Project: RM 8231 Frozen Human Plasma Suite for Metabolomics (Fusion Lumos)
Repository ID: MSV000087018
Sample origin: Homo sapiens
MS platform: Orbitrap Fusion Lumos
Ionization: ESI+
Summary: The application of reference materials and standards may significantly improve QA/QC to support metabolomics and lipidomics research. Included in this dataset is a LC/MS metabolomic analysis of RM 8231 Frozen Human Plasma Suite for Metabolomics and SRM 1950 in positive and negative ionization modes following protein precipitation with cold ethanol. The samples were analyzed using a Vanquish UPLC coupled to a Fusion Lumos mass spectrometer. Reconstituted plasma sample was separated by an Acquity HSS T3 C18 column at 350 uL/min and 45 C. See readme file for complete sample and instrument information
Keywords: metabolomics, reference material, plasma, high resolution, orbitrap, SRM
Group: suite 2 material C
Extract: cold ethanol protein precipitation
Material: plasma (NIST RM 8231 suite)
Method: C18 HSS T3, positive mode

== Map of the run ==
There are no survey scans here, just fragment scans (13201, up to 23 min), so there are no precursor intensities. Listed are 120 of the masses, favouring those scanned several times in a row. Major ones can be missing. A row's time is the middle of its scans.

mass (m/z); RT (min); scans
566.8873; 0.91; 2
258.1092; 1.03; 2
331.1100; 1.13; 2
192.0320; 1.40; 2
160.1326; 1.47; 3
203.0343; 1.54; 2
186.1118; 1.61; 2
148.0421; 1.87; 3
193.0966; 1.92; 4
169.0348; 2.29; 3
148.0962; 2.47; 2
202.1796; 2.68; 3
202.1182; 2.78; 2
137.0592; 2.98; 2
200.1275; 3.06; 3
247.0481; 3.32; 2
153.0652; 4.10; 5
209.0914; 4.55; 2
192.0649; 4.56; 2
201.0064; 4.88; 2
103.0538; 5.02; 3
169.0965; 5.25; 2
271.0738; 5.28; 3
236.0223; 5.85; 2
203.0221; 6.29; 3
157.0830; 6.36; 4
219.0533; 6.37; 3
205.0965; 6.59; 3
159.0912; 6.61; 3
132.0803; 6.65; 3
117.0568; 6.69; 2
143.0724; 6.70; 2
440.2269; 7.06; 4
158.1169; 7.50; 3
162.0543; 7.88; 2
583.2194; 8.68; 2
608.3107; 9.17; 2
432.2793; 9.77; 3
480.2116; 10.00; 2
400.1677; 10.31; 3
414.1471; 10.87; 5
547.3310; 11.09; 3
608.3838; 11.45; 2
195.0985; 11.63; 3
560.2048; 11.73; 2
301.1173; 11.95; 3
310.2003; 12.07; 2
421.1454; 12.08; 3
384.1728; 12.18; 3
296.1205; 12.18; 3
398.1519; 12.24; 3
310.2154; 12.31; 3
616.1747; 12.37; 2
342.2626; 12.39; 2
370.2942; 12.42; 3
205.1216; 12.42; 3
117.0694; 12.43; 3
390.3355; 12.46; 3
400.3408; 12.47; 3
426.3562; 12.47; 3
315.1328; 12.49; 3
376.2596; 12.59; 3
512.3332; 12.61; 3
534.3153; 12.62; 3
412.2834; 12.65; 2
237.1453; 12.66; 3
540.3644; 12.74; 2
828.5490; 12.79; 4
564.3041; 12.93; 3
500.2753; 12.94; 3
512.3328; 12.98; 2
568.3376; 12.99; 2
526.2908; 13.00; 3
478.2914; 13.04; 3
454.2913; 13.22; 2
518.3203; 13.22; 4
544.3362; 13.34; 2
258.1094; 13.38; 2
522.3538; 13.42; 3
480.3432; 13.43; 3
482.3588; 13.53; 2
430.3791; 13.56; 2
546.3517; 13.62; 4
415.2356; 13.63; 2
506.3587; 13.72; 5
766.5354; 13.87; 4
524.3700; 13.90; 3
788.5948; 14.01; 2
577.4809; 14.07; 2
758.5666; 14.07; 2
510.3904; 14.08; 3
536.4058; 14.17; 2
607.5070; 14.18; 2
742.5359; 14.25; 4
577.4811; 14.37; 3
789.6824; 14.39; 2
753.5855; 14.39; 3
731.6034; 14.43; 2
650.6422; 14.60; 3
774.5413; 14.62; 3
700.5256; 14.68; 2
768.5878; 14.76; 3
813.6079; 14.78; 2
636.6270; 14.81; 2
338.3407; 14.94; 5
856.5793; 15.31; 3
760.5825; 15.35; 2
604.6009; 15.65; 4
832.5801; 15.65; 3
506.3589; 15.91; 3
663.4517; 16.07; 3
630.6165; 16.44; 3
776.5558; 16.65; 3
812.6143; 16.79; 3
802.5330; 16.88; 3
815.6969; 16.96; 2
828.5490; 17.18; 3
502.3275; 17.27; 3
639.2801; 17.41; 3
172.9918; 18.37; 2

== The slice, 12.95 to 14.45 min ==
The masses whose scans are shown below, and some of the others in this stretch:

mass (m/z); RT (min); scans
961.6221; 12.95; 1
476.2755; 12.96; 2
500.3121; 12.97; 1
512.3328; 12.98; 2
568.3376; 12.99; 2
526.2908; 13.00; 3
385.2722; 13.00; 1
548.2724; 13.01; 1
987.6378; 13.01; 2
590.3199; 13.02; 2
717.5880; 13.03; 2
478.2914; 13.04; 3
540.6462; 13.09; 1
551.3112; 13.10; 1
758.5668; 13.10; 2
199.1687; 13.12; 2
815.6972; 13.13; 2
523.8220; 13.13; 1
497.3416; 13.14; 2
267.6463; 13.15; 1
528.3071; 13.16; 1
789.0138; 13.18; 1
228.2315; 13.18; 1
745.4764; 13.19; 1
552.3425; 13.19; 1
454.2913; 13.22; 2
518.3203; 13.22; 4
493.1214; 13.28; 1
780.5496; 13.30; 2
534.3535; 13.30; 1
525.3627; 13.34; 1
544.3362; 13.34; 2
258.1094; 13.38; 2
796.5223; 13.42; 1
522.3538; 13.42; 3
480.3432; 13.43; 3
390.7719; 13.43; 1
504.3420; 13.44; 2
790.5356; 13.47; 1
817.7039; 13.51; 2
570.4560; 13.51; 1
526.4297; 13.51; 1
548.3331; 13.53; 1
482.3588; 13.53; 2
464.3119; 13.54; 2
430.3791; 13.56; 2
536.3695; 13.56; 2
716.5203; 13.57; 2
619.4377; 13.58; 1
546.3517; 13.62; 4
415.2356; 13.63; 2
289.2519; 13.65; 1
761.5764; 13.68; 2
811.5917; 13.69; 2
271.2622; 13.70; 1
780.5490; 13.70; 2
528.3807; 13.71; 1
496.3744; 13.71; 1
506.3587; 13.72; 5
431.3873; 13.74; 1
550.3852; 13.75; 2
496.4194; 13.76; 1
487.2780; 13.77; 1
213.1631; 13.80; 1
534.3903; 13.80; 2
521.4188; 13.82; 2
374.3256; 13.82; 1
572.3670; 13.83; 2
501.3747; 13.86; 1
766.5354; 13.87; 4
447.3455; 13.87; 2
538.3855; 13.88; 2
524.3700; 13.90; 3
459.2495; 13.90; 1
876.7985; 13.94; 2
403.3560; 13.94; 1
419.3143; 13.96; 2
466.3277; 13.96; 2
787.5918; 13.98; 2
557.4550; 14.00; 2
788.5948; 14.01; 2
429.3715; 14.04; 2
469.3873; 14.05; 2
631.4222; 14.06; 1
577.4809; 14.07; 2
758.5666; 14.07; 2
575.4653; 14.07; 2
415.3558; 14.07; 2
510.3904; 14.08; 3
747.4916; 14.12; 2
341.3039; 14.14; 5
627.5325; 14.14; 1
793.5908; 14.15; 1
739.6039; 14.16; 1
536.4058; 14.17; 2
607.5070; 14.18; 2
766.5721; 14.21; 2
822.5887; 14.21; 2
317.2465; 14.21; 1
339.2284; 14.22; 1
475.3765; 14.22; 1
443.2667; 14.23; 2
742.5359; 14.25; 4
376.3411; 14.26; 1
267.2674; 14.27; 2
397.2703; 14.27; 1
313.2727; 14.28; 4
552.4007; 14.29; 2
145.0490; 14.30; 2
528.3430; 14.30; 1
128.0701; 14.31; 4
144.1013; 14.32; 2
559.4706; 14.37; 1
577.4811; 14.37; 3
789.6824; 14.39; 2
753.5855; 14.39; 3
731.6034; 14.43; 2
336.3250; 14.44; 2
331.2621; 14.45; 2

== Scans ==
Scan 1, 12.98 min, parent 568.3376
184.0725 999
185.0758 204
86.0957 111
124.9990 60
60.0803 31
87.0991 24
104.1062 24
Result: [M+H]+ of LPC 22:6, C30H50NO7P (rule-based lipid annotation). Double-bond position and branching are not determined.
Annotated peaks: 86.0957 C5H12N+; 124.9990 C2H6O4P+; 184.0725 C5H15NO4P+

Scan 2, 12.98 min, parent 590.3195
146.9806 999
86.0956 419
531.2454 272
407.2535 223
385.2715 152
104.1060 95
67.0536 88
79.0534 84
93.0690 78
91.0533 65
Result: Elutes with scan 1, and the two masses fit one molecule, C30H50NO7P, as [M+H]+ there and [M+Na]+ here. A weak lead: LPC 22:6, C30H50NO7P, [M+Na]+. (p = 0.60).
Annotated peaks: 67.0536 C5H7+; 79.0534 C6H7+; 86.0956 C5H12N+; 91.0533 C7H7+; 93.0690 C7H9+; 104.1060 C5H14NO+; 146.9806 C2H5NaO4P+; 385.2715 C25H37O3+; 531.2454 C27H41NaO7P+ loss of C3H9N

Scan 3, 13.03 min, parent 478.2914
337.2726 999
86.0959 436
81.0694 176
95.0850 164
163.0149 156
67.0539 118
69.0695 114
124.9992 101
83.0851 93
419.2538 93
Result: Fragments are those of a lysophosphatidylethanolamine. Mass fits LPE 18:2, C23H44NO7P, as [M+H]+. The chain is known only by its carbons and double bonds.
Annotated peaks: 67.0539 C5H7+; 69.0695 C5H9+; 81.0694 C6H9+; 83.0851 C6H11+; 95.0850 C7H11+; 163.0149 C5H8O4P+; 419.2538 C21H40O6P+ loss of C2H5NO

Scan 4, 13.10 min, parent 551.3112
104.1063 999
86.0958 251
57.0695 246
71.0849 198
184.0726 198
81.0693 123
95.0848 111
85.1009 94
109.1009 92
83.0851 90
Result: Low-mass fragments fit 109.1009 C8H13+, 104.1063 C5H14NO+, 95.0848 C7H11+, 86.0958 C5H12N+, 85.1009 C6H13+, 83.0851 C6H11+, 81.0693 C6H9+, 71.0849 C5H11+, 57.0695 C4H9+. Possible markers: 104.1063 (choline).

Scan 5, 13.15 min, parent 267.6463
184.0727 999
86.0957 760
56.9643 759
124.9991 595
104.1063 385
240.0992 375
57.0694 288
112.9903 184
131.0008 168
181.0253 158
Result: Low-mass fragments fit 57.0694 C4H9+.

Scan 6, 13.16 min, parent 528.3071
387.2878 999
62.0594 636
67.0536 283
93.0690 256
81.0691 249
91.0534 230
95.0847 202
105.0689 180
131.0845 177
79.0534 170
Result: LPE 22:5, C27H46NO7P, [M+H]+; lysophosphatidylethanolamine by its class-specific fragments. The chain is known only by its carbons and double bonds.
Annotated peaks: 62.0594 C2H8NO+; 67.0536 C5H7+; 79.0534 C6H7+; 81.0691 C6H9+; 91.0534 C7H7+; 93.0690 C7H9+; 95.0847 C7H11+; 105.0689 C8H9+; 131.0845 C10H11+; 387.2878 C25H39O3+ loss of C2H8NO4P

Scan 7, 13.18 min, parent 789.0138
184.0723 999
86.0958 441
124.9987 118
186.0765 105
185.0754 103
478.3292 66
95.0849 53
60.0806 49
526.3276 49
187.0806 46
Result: Low-mass fragments fit 95.0849 C7H11+, 86.0958 C5H12N+.

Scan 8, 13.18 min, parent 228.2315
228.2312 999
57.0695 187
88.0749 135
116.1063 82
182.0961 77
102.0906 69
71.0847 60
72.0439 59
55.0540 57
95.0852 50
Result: Likely formula C14H29NO ([M+H]+, ion C14H30NO+). (p = 1.00).
Annotated peaks: 55.0540 C4H7+ loss of C10H23NO; 57.0695 C4H9+ loss of C10H21NO; 71.0847 C5H11+ loss of C9H19NO; 72.0439 C3H6NO+ loss of C11H24; 88.0749 C4H10NO+ loss of C10H20; 95.0852 C7H11+; 102.0906 C5H12NO+ loss of C9H18; 116.1063 C6H14NO+ loss of C8H16; 228.2312 C14H30NO+ precursor

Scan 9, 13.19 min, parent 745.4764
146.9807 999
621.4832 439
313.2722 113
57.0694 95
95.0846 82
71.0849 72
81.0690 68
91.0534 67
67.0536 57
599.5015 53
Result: Ion formula C41H71NaO8P+; adduct and structure open. This ion alone may not settle the call. (p = 0.98).
Annotated peaks: 57.0694 C4H9+; 67.0536 C5H7+; 71.0849 C5H11+; 81.0690 C6H9+; 91.0534 C7H7+; 95.0846 C7H11+; 146.9807 C2H5NaO4P+; 313.2722 C19H37O3+; 621.4832 C39H66NaO4+ loss of C2H5O4P

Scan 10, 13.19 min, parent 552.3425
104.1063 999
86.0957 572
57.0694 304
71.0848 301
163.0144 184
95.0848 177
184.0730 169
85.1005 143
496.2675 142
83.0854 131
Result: A weak lead: LPC 22:5, C30H52NO7P, [M+H-H2O]+. This ion alone may not settle the call. (p = 0.54).
Annotated peaks: 57.0694 C4H9+; 71.0848 C5H11+; 83.0854 C6H11+; 85.1005 C6H13+; 86.0957 C5H12N+; 95.0848 C7H11+; 104.1063 C5H14NO+; 163.0144 C5H8O4P+; 184.0730 C5H15NO4P+

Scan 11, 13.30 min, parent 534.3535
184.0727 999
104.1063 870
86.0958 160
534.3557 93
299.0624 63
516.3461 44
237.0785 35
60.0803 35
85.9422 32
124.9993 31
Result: Level 3: LPC 19:2 | C27H52NO7P | [M+H]+. Double-bond position and branching are not determined.
Annotated peaks: 86.0958 C5H12N+; 104.1063 C5H14NO+; 184.0727 C5H15NO4P+; 534.3557 C27H53NO7P+ precursor

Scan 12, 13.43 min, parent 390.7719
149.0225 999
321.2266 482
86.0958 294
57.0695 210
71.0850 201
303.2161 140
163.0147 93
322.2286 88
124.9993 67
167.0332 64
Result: Low-mass fragments fit 86.0958 C5H12N+, 71.0850 C5H11+, 57.0695 C4H9+. Possible markers: 86.0958 (leucine or isoleucine immonium).

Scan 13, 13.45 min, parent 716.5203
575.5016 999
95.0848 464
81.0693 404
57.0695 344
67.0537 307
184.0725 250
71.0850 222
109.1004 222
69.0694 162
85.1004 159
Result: Ion formula C39H75NO8P+; adduct and structure open. (p = 1.00).
Annotated peaks: 57.0695 C4H9+; 67.0537 C5H7+; 69.0694 C5H9+; 71.0850 C5H11+; 81.0693 C6H9+; 85.1004 C6H13+; 95.0848 C7H11+; 109.1004 C8H13+; 184.0725 C5H15NO4P+

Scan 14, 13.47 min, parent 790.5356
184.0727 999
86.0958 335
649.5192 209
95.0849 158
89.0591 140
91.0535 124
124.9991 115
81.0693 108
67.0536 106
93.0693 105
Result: Ion formula C45H77NO8P+; adduct and structure open. (p = 0.94).
Annotated peaks: 67.0536 C5H7+; 81.0693 C6H9+; 86.0958 C5H12N+; 91.0535 C7H7+; 93.0693 C7H9+; 95.0849 C7H11+; 124.9991 C2H6O4P+; 184.0727 C5H15NO4P+

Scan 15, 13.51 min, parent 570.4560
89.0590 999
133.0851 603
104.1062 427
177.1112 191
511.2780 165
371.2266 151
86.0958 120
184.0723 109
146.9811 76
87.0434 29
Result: Ion formula C29H64NO9+; adduct and structure open. (p = 0.97).
Annotated peaks: 89.0590 C4H9O2+; 133.0851 C6H13O3+; 177.1112 C8H17O4+

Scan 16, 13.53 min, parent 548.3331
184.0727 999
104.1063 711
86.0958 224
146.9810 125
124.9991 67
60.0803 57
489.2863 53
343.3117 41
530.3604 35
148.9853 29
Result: Ion formula C27H51NO8P+; adduct and structure open. (p = 0.94).
Annotated peaks: 60.0803 C3H10N+; 86.0958 C5H12N+; 104.1063 C5H14NO+; 124.9991 C2H6O4P+; 184.0727 C5H15NO4P+

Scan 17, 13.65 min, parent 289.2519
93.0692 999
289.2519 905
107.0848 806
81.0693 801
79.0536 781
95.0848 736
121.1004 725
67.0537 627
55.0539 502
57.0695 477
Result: Ion formula C20H33O+; adduct and structure open. (p = 1.00).
Annotated peaks: 55.0539 C4H7+; 57.0695 C4H9+; 67.0537 C5H7+; 79.0536 C6H7+; 81.0693 C6H9+; 93.0692 C7H9+ loss of C13H24O; 95.0848 C7H11+ loss of C13H22O; 107.0848 C8H11+ loss of C12H22O; 121.1004 C9H13+ loss of C11H20O; 289.2519 C20H33O+ precursor

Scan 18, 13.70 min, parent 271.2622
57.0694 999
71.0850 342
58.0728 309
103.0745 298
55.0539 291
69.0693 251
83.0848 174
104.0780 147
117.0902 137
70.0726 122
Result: Likely formula C17H34O2 ([M+H]+, ion C17H35O2+). (p = 0.99).
Annotated peaks: 55.0539 C4H7+; 57.0694 C4H9+; 69.0693 C5H9+; 71.0850 C5H11+; 83.0848 C6H11+ loss of C11H24O2; 103.0745 C5H11O2+ loss of C12H24; 117.0902 C6H13O2+ loss of C11H22

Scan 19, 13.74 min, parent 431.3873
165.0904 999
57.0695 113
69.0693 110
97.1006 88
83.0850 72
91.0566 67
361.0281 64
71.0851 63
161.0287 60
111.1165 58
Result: [M+H]+ of C29H50O2; a weak lead is alpha-Tocopherol, Cc1c(C)c2c(c(C)c1O)CCC(C)(CCCC(C)CCCC(C)CCCC(C)C)O2 or something close to it. (p = 0.54).
Annotated peaks: 57.0695 C4H9+; 69.0693 C5H9+; 71.0851 C5H11+; 83.0850 C6H11+; 97.1006 C7H13+; 111.1165 C8H15+; 165.0904 C10H13O2+
Candidates for C29H50O2 [M+H]+, with the chance of each: alpha-Tocopherol, Cc1c(C)c2c(c(C)c1O)CCC(C)(CCCC(C)CCCC(C)CCCC(C)C)O2: 15%; CCc1c(O)cc(C)c2c1CCC(C)(CCCC(C)CCCC(C)CCCC(C)C)O2: 12%; COc1cc2c(c(C)c1C)OC(C)(CCCC(C)CCCC(C)CCCC(C)C)CC2: 8%; Cc1c(C)c2c(c(C)c1O)CCC(C)(CCCC(C)CC(C)CCCCCC(C)C)O2: 8%; Cc1c(C)c2c(c(C)c1O)CC(CCCC(C)CCCC(C)CCCC(C)C)C(C)O2: 7%; none of these: 50%

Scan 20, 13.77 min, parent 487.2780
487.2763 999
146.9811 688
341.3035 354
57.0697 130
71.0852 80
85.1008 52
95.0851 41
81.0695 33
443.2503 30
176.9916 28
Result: Ion formula C23H45NaO7P+; adduct and structure open. Possibly formed in the source. (p = 0.90).
Annotated peaks: 57.0697 C4H9+; 71.0852 C5H11+; 81.0695 C6H9+; 85.1008 C6H13+; 95.0851 C7H11+; 146.9811 C2H5NaO4P+; 176.9916 C3H7NaO5P+; 341.3035 C21H41O3+ loss of C2H4NaO4P; 443.2503 C21H41NaO6P+ loss of C2H4O; 487.2763 C23H45NaO7P+ precursor

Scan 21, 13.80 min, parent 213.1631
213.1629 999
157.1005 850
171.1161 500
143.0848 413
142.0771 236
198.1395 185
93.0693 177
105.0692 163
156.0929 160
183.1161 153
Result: Ion formula C16H21+; adduct and structure open. (p = 1.00).
Annotated peaks: 93.0693 C7H9+ loss of C9H12; 105.0692 C8H9+ loss of C8H12; 142.0771 C11H10+•; 143.0848 C11H11+ loss of C5H10; 156.0929 C12H12+•; 157.1005 C12H13+ loss of C4H8; 171.1161 C13H15+ loss of C3H6; 183.1161 C14H15+ loss of C2H6; 198.1395 C15H18+•; 213.1629 C16H21+ precursor

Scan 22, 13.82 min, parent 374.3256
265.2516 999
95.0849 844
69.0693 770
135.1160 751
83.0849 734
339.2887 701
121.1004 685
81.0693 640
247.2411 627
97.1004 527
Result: Best ion formula, uncertain: C21H44NO4+. This ion alone may not settle the call. (p = 0.60).
Annotated peaks: 69.0693 C5H9+; 81.0693 C6H9+; 83.0849 C6H11+; 95.0849 C7H11+; 97.1004 C7H13+; 121.1004 C9H13+; 135.1160 C10H15+; 247.2411 C18H31+; 265.2516 C18H33O+

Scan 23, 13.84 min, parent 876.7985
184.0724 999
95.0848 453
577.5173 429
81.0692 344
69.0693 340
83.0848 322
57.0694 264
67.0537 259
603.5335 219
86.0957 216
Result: Level 4: C55H106NO6+.
Annotated peaks: 57.0694 C4H9+; 67.0537 C5H7+; 69.0693 C5H9+; 81.0692 C6H9+; 83.0848 C6H11+; 86.0957 C5H12N+; 95.0848 C7H11+

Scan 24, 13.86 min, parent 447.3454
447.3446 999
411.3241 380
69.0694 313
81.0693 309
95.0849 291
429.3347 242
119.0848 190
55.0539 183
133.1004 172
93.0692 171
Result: Ion formula C28H47O4+; adduct and structure open. (p = 0.97).
Annotated peaks: 55.0539 C4H7+; 69.0694 C5H9+; 81.0693 C6H9+; 93.0692 C7H9+; 95.0849 C7H11+; 119.0848 C9H11+; 133.1004 C10H13+; 411.3241 C28H43O2+ loss of 2 H2O; 429.3347 C28H45O3+ loss of H2O; 447.3446 C28H47O4+ precursor

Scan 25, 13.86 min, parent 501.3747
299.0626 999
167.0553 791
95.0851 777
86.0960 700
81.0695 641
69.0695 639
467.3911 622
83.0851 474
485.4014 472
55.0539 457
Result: Likely siloxane background ion. A better scan would help confirm this. (p = 0.93)

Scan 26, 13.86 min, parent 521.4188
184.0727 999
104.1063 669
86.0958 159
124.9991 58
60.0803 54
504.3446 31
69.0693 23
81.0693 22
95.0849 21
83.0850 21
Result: Low-mass fragments fit 104.1063 C5H14NO+, 86.0958 C5H12N+, 60.0803 C3H10N+. Possible markers: 104.1063 (choline).

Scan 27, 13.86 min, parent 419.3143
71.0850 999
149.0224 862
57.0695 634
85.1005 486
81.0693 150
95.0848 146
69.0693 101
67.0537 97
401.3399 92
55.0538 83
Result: Likely formula C26H42O4 ([M+H]+, ion C26H43O4+). (p = 0.98).
Annotated peaks: 55.0538 C4H7+; 57.0695 C4H9+; 67.0537 C5H7+; 69.0693 C5H9+; 71.0850 C5H11+; 81.0693 C6H9+; 85.1005 C6H13+; 95.0848 C7H11+; 149.0224 C8H5O3+

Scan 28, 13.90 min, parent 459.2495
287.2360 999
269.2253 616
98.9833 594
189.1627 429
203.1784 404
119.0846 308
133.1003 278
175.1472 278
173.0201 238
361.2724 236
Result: [M+H]+ of LPA 20:4, C23H39O7P. (p = 0.90).
Annotated peaks: 98.9833 H4O4P+; 119.0846 C9H11+; 133.1003 C10H13+; 173.0201 C3H10O6P+; 175.1472 C13H19+; 189.1627 C14H21+; 203.1784 C15H23+; 269.2253 C20H29+; 287.2360 C20H31O+ loss of C3H9O6P; 361.2724 C23H37O3+ loss of H3PO4

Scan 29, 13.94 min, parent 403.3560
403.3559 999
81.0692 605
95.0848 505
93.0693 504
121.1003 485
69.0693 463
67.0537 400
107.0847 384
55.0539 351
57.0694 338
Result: The ion is best explained as C27H47O2+.
Annotated peaks: 55.0539 C4H7+; 57.0694 C4H9+; 67.0537 C5H7+; 69.0693 C5H9+; 81.0692 C6H9+; 93.0693 C7H9+; 95.0848 C7H11+; 107.0847 C8H11+; 121.1003 C9H13+; 403.3559 C27H47O2+ precursor

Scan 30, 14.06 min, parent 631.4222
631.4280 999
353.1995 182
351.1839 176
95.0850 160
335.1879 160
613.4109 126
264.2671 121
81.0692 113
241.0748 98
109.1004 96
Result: Mass differences fit H2O to 613.4109. Low-mass fragments fit 109.1004 C8H13+, 95.0850 C7H11+, 81.0692 C6H9+.

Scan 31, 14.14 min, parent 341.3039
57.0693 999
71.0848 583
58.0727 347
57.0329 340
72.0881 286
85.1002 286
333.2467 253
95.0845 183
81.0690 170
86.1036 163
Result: Ion formula C21H41O3+; adduct and structure open. (p = 1.00).
Annotated peaks: 57.0329 C3H5O+; 57.0693 C4H9+; 71.0848 C5H11+; 81.0690 C6H9+; 85.1002 C6H13+; 95.0845 C7H11+

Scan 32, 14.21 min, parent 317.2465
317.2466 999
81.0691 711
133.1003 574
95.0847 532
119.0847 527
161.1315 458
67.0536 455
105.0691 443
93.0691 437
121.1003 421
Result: A weak lead: FA 20:5 methyl ester, C21H32O2, [M+H]+. (p = 0.58).
Annotated peaks: 67.0536 C5H7+; 81.0691 C6H9+; 93.0691 C7H9+; 95.0847 C7H11+; 105.0691 C8H9+; 119.0847 C9H11+ loss of C12H22O2; 121.1003 C9H13+ loss of C12H20O2; 133.1003 C10H13+ loss of C11H20O2; 161.1315 C12H17+ loss of C9H16O2; 317.2466 C21H33O2+ precursor

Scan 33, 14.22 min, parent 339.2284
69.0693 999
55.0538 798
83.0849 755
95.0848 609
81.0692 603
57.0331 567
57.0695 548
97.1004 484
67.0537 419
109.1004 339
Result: Comes out with scan 32, and together they fit one molecule, C21H32O2, as [M+H]+ there and [M+Na]+ here. A weak lead: FA 20:5 methyl ester, C21H32O2, [M+Na]+. This ion alone may not settle the call. (p = 0.54).
Annotated peaks: 55.0538 C4H7+; 57.0331 C3H5O+; 57.0695 C4H9+; 67.0537 C5H7+; 69.0693 C5H9+; 81.0692 C6H9+; 83.0849 C6H11+; 95.0848 C7H11+; 97.1004 C7H13+; 109.1004 C8H13+

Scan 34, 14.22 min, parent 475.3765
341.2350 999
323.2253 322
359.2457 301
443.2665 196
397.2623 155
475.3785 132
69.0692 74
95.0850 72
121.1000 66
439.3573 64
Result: Best ion formula, uncertain: C30H51O4+. Much of the strong signal is not assigned to this ion.

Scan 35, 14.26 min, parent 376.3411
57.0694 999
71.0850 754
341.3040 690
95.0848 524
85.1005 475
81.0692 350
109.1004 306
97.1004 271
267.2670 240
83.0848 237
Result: A weak lead: MG 18:0, C21H42O4, [M+NH4]+. (p = 0.51).
Annotated peaks: 57.0694 C4H9+; 71.0850 C5H11+; 81.0692 C6H9+; 83.0848 C6H11+; 85.1005 C6H13+; 95.0848 C7H11+; 97.1004 C7H13+; 109.1004 C8H13+; 267.2670 C18H35O+

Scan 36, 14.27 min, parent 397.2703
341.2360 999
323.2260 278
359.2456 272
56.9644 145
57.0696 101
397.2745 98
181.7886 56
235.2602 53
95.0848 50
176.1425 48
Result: Elutes with scan 35, and the two masses fit one molecule, C21H42O4, as [M+NH4]+ there and [M+K]+ here. So this ion is probably C21H42KO4+.

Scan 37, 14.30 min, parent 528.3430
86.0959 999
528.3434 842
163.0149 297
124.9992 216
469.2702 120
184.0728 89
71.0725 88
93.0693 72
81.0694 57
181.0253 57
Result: Best ion formula, uncertain: C28H51NO6P+. (p = 0.85). Likely class: Glycerophospholipids.
Annotated peaks: 81.0694 C6H9+; 86.0959 C5H12N+; 93.0693 C7H9+; 124.9992 C2H6O4P+; 163.0149 C5H8O4P+; 181.0253 C5H10O5P+; 184.0728 C5H15NO4P+; 528.3434 C28H51NO6P+ precursor

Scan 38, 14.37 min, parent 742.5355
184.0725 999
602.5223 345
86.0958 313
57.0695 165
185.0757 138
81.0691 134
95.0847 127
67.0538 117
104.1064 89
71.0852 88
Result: Ion formula C41H77NO8P+; adduct and structure open. (p = 0.99). Likely class: Glycerophospholipids.
Annotated peaks: 57.0695 C4H9+; 67.0538 C5H7+; 71.0852 C5H11+; 81.0691 C6H9+; 86.0958 C5H12N+; 95.0847 C7H11+; 104.1064 C5H14NO+; 184.0725 C5H15NO4P+; 602.5223 C35H73NO4P+ loss of C6H4O4

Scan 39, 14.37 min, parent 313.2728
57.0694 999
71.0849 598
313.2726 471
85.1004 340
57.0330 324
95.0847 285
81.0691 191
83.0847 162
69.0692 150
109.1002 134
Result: [M+H-H2O]+ of MG 16:0, C19H38O4. (p = 0.92).
Annotated peaks: 57.0330 C3H5O+; 57.0694 C4H9+; 69.0692 C5H9+; 71.0849 C5H11+; 81.0691 C6H9+; 83.0847 C6H11+; 85.1004 C6H13+; 95.0847 C7H11+; 109.1002 C8H13+; 313.2726 C19H37O3+ precursor

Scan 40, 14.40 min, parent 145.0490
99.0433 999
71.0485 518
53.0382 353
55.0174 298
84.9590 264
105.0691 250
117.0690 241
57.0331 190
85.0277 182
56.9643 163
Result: Ion formula C6H9O4+; adduct and structure open. (p = 1.00).
Annotated peaks: 53.0382 C4H5+ loss of C2H4O4; 55.0174 C3H3O+ loss of C3H6O3; 57.0331 C3H5O+ loss of C3H4O3; 71.0485 C4H7O+ loss of C2H2O3; 85.0277 C4H5O2+ loss of C2H4O2; 99.0433 C5H7O2+ loss of CH2O2

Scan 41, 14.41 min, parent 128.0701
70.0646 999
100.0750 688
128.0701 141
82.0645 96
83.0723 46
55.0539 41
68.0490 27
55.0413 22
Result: Ion formula C6H10NO2+; adduct and structure open. (p = 0.99).
Annotated peaks: 55.0539 C4H7+ loss of C2H3NO2; 70.0646 C4H8N+ loss of C2H2O2; 82.0645 C5H8N+ loss of CH2O2; 100.0750 C5H10NO+ loss of CO; 128.0701 C6H10NO2+ precursor

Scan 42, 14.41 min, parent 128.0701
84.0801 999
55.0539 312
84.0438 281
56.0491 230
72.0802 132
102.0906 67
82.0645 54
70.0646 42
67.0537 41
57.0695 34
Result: Ion formula C6H10NO2+; adduct and structure open. (p = 0.99).
Annotated peaks: 55.0539 C4H7+ loss of C2H3NO2; 56.0491 C3H6N+ loss of C3H4O2; 67.0537 C5H7+ loss of CH3NO2; 70.0646 C4H8N+ loss of C2H2O2; 72.0802 C4H10N+ loss of C2O2; 82.0645 C5H8N+ loss of CH2O2; 84.0438 C4H6NO+ loss of C2H4O; 84.0801 C5H10N+ loss of CO2

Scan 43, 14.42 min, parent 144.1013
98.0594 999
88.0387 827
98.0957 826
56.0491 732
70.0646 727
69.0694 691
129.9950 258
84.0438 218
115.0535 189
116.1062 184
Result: Ion formula C7H14NO2+; adduct and structure open. (p = 0.99).
Annotated peaks: 56.0491 C3H6N+ loss of C4H8O2; 69.0694 C5H9+ loss of C2H5NO2; 70.0646 C4H8N+ loss of C3H6O2; 84.0438 C4H6NO+ loss of C3H8O; 88.0387 C3H6NO2+ loss of C4H8; 98.0594 C5H8NO+ loss of C2H6O; 98.0957 C6H12N+ loss of CH2O2; 116.1062 C6H14NO+ loss of CO

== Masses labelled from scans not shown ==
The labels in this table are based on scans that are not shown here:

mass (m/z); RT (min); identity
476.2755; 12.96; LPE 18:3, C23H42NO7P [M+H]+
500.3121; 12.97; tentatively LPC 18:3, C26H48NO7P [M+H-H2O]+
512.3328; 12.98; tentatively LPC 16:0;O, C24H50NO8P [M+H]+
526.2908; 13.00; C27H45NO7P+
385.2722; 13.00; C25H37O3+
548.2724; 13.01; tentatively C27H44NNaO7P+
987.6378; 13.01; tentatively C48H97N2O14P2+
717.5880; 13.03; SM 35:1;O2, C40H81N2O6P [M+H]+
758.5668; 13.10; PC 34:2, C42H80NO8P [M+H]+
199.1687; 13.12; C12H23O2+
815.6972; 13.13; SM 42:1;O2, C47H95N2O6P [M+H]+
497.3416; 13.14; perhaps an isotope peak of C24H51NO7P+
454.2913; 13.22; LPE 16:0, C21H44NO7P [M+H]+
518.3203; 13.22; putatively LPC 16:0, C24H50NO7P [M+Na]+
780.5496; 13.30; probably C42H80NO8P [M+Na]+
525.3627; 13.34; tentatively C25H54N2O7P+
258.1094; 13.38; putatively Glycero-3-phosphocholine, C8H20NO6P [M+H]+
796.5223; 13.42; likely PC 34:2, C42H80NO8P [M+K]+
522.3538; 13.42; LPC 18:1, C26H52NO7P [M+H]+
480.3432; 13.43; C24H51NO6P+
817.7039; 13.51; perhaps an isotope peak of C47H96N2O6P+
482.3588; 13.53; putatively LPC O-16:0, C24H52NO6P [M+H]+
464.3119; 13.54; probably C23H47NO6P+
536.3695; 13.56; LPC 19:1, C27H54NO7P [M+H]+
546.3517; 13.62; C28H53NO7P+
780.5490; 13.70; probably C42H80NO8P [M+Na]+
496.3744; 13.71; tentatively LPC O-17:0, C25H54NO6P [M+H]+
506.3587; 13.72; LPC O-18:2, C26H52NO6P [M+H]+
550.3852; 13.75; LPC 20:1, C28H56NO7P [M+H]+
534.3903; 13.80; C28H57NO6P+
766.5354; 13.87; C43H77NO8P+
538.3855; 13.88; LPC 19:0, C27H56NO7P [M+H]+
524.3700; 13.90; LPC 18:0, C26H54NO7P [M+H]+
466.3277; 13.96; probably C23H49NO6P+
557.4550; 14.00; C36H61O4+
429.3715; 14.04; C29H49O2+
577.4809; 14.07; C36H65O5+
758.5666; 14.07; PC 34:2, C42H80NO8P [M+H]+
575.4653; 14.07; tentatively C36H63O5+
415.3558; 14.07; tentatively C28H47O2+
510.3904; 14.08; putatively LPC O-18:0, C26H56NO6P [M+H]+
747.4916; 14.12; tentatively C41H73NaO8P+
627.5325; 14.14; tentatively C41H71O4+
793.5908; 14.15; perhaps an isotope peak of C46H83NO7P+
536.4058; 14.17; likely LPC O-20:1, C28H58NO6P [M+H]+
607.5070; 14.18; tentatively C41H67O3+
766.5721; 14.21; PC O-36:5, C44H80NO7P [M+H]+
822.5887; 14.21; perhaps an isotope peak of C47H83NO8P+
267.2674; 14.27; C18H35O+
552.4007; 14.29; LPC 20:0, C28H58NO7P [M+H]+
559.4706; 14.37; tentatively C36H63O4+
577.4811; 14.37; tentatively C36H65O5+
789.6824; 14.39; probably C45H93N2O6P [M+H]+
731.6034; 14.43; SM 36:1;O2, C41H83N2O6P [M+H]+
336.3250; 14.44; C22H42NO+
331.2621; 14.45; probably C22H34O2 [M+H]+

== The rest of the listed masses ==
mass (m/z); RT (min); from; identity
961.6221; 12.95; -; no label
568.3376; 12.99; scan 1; LPC 22:6, C30H50NO7P [M+H]+
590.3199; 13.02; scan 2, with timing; probably [M+Na]+ of the molecule that gives 568.3376 (LPC 22:6)
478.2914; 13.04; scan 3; LPE 18:2, C23H44NO7P [M+H]+
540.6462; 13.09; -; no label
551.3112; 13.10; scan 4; no label
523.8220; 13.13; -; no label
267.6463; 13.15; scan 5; no label
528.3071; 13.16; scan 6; LPE 22:5, C27H46NO7P [M+H]+
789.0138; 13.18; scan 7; no label
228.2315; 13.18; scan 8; probably C14H29NO [M+H]+
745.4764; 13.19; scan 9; probably C41H71NaO8P+
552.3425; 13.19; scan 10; tentatively LPC 22:5, C30H52NO7P [M+H-H2O]+
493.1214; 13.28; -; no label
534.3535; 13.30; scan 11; LPC 19:2, C27H52NO7P [M+H]+
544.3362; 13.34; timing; probably [M+Na]+ of the molecule that gives 522.3538 (LPC 18:1)
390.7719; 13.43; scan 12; no label
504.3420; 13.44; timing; probably [M+H-H2O]+ of the molecule that gives 522.3538 (LPC 18:1)
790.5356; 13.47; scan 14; C45H77NO8P+
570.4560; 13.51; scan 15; C29H64NO9+
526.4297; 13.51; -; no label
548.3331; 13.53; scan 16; C27H51NO8P+
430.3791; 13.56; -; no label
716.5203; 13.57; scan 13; C39H75NO8P+
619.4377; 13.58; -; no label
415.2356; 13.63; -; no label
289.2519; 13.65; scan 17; C20H33O+
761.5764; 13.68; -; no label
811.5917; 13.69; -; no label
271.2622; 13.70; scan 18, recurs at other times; probably C17H34O2 [M+H]+ (perhaps background, or a peak's tail)
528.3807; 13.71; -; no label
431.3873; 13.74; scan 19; tentatively alpha-Tocopherol or an isomer, C29H50O2 [M+H]+
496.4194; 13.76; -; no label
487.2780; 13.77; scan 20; C23H45NaO7P+
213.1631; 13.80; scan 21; C16H21+
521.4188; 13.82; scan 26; no label
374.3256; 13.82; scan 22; tentatively C21H44NO4+
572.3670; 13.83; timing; probably [M+Na]+ of the molecule that gives 550.3852 (LPC 20:1)
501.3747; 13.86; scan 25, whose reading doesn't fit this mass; no label
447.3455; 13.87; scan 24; C28H47O4+
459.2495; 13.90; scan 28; LPA 20:4, C23H39O7P [M+H]+
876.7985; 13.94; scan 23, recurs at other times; C55H106NO6+ (perhaps background, or a peak's tail)
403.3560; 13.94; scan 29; C27H47O2+
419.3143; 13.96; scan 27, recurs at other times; probably C26H42O4 [M+H]+ (perhaps background, or a peak's tail)
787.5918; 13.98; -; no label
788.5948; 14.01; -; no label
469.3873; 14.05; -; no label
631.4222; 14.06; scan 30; no label
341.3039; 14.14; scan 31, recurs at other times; C21H41O3+ (perhaps background, or a peak's tail)
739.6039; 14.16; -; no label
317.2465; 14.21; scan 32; tentatively FA 20:5 methyl ester, C21H32O2 [M+H]+
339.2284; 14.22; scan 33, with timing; probably [M+Na]+ of the molecule that gives 317.2465 (tentatively FA 20:5 methyl ester)
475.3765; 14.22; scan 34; tentatively C30H51O4+ (the spectrum may be mixed)
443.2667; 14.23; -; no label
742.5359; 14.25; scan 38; C41H77NO8P+
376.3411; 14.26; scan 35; tentatively MG 18:0, C21H42O4 [M+NH4]+
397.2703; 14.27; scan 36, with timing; probably [M+K]+ of the molecule that gives 376.3411 (tentatively MG 18:0)
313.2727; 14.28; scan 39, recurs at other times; MG 16:0, C19H38O4 [M+H-H2O]+ (perhaps background, or a peak's tail)
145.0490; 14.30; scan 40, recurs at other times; C6H9O4+ (perhaps background, or a peak's tail)
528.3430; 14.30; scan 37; tentatively C28H51NO6P+
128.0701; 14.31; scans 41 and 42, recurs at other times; C6H10NO2+ (perhaps background, or a peak's tail)
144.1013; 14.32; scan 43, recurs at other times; C7H14NO2+ (perhaps background, or a peak's tail)
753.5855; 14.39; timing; probably [M+Na]+ of the molecule that gives 731.6034 (SM 36:1;O2)

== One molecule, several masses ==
- At 12.99 min, 2 masses probably come from one molecule, LPC 22:6 (C30H50NO7P): 568.3376 [M+H]+ and 590.3199 [M+Na]+.
- At 13.42 min, 3 masses probably come from one molecule, LPC 18:1 (C26H52NO7P): 522.3538 [M+H]+, 544.3362 [M+Na]+ and 504.3420 [M+H-H2O]+.
- At 13.75 min, 2 masses probably come from one molecule, LPC 20:1 (C28H56NO7P): 550.3852 [M+H]+ and 572.3670 [M+Na]+.
- At 14.21 min, 2 masses probably come from one molecule, tentatively FA 20:5 methyl ester (C21H32O2): 317.2465 [M+H]+ and 339.2284 [M+Na]+.
- At 14.26 min, 2 masses probably come from one molecule, tentatively MG 18:0 (C21H42O4): 376.3411 [M+NH4]+ and 397.2703 [M+K]+.
- At 14.43 min, 2 masses probably come from one molecule, SM 36:1;O2 (C41H83N2O6P): 731.6034 [M+H]+ and 753.5855 [M+Na]+.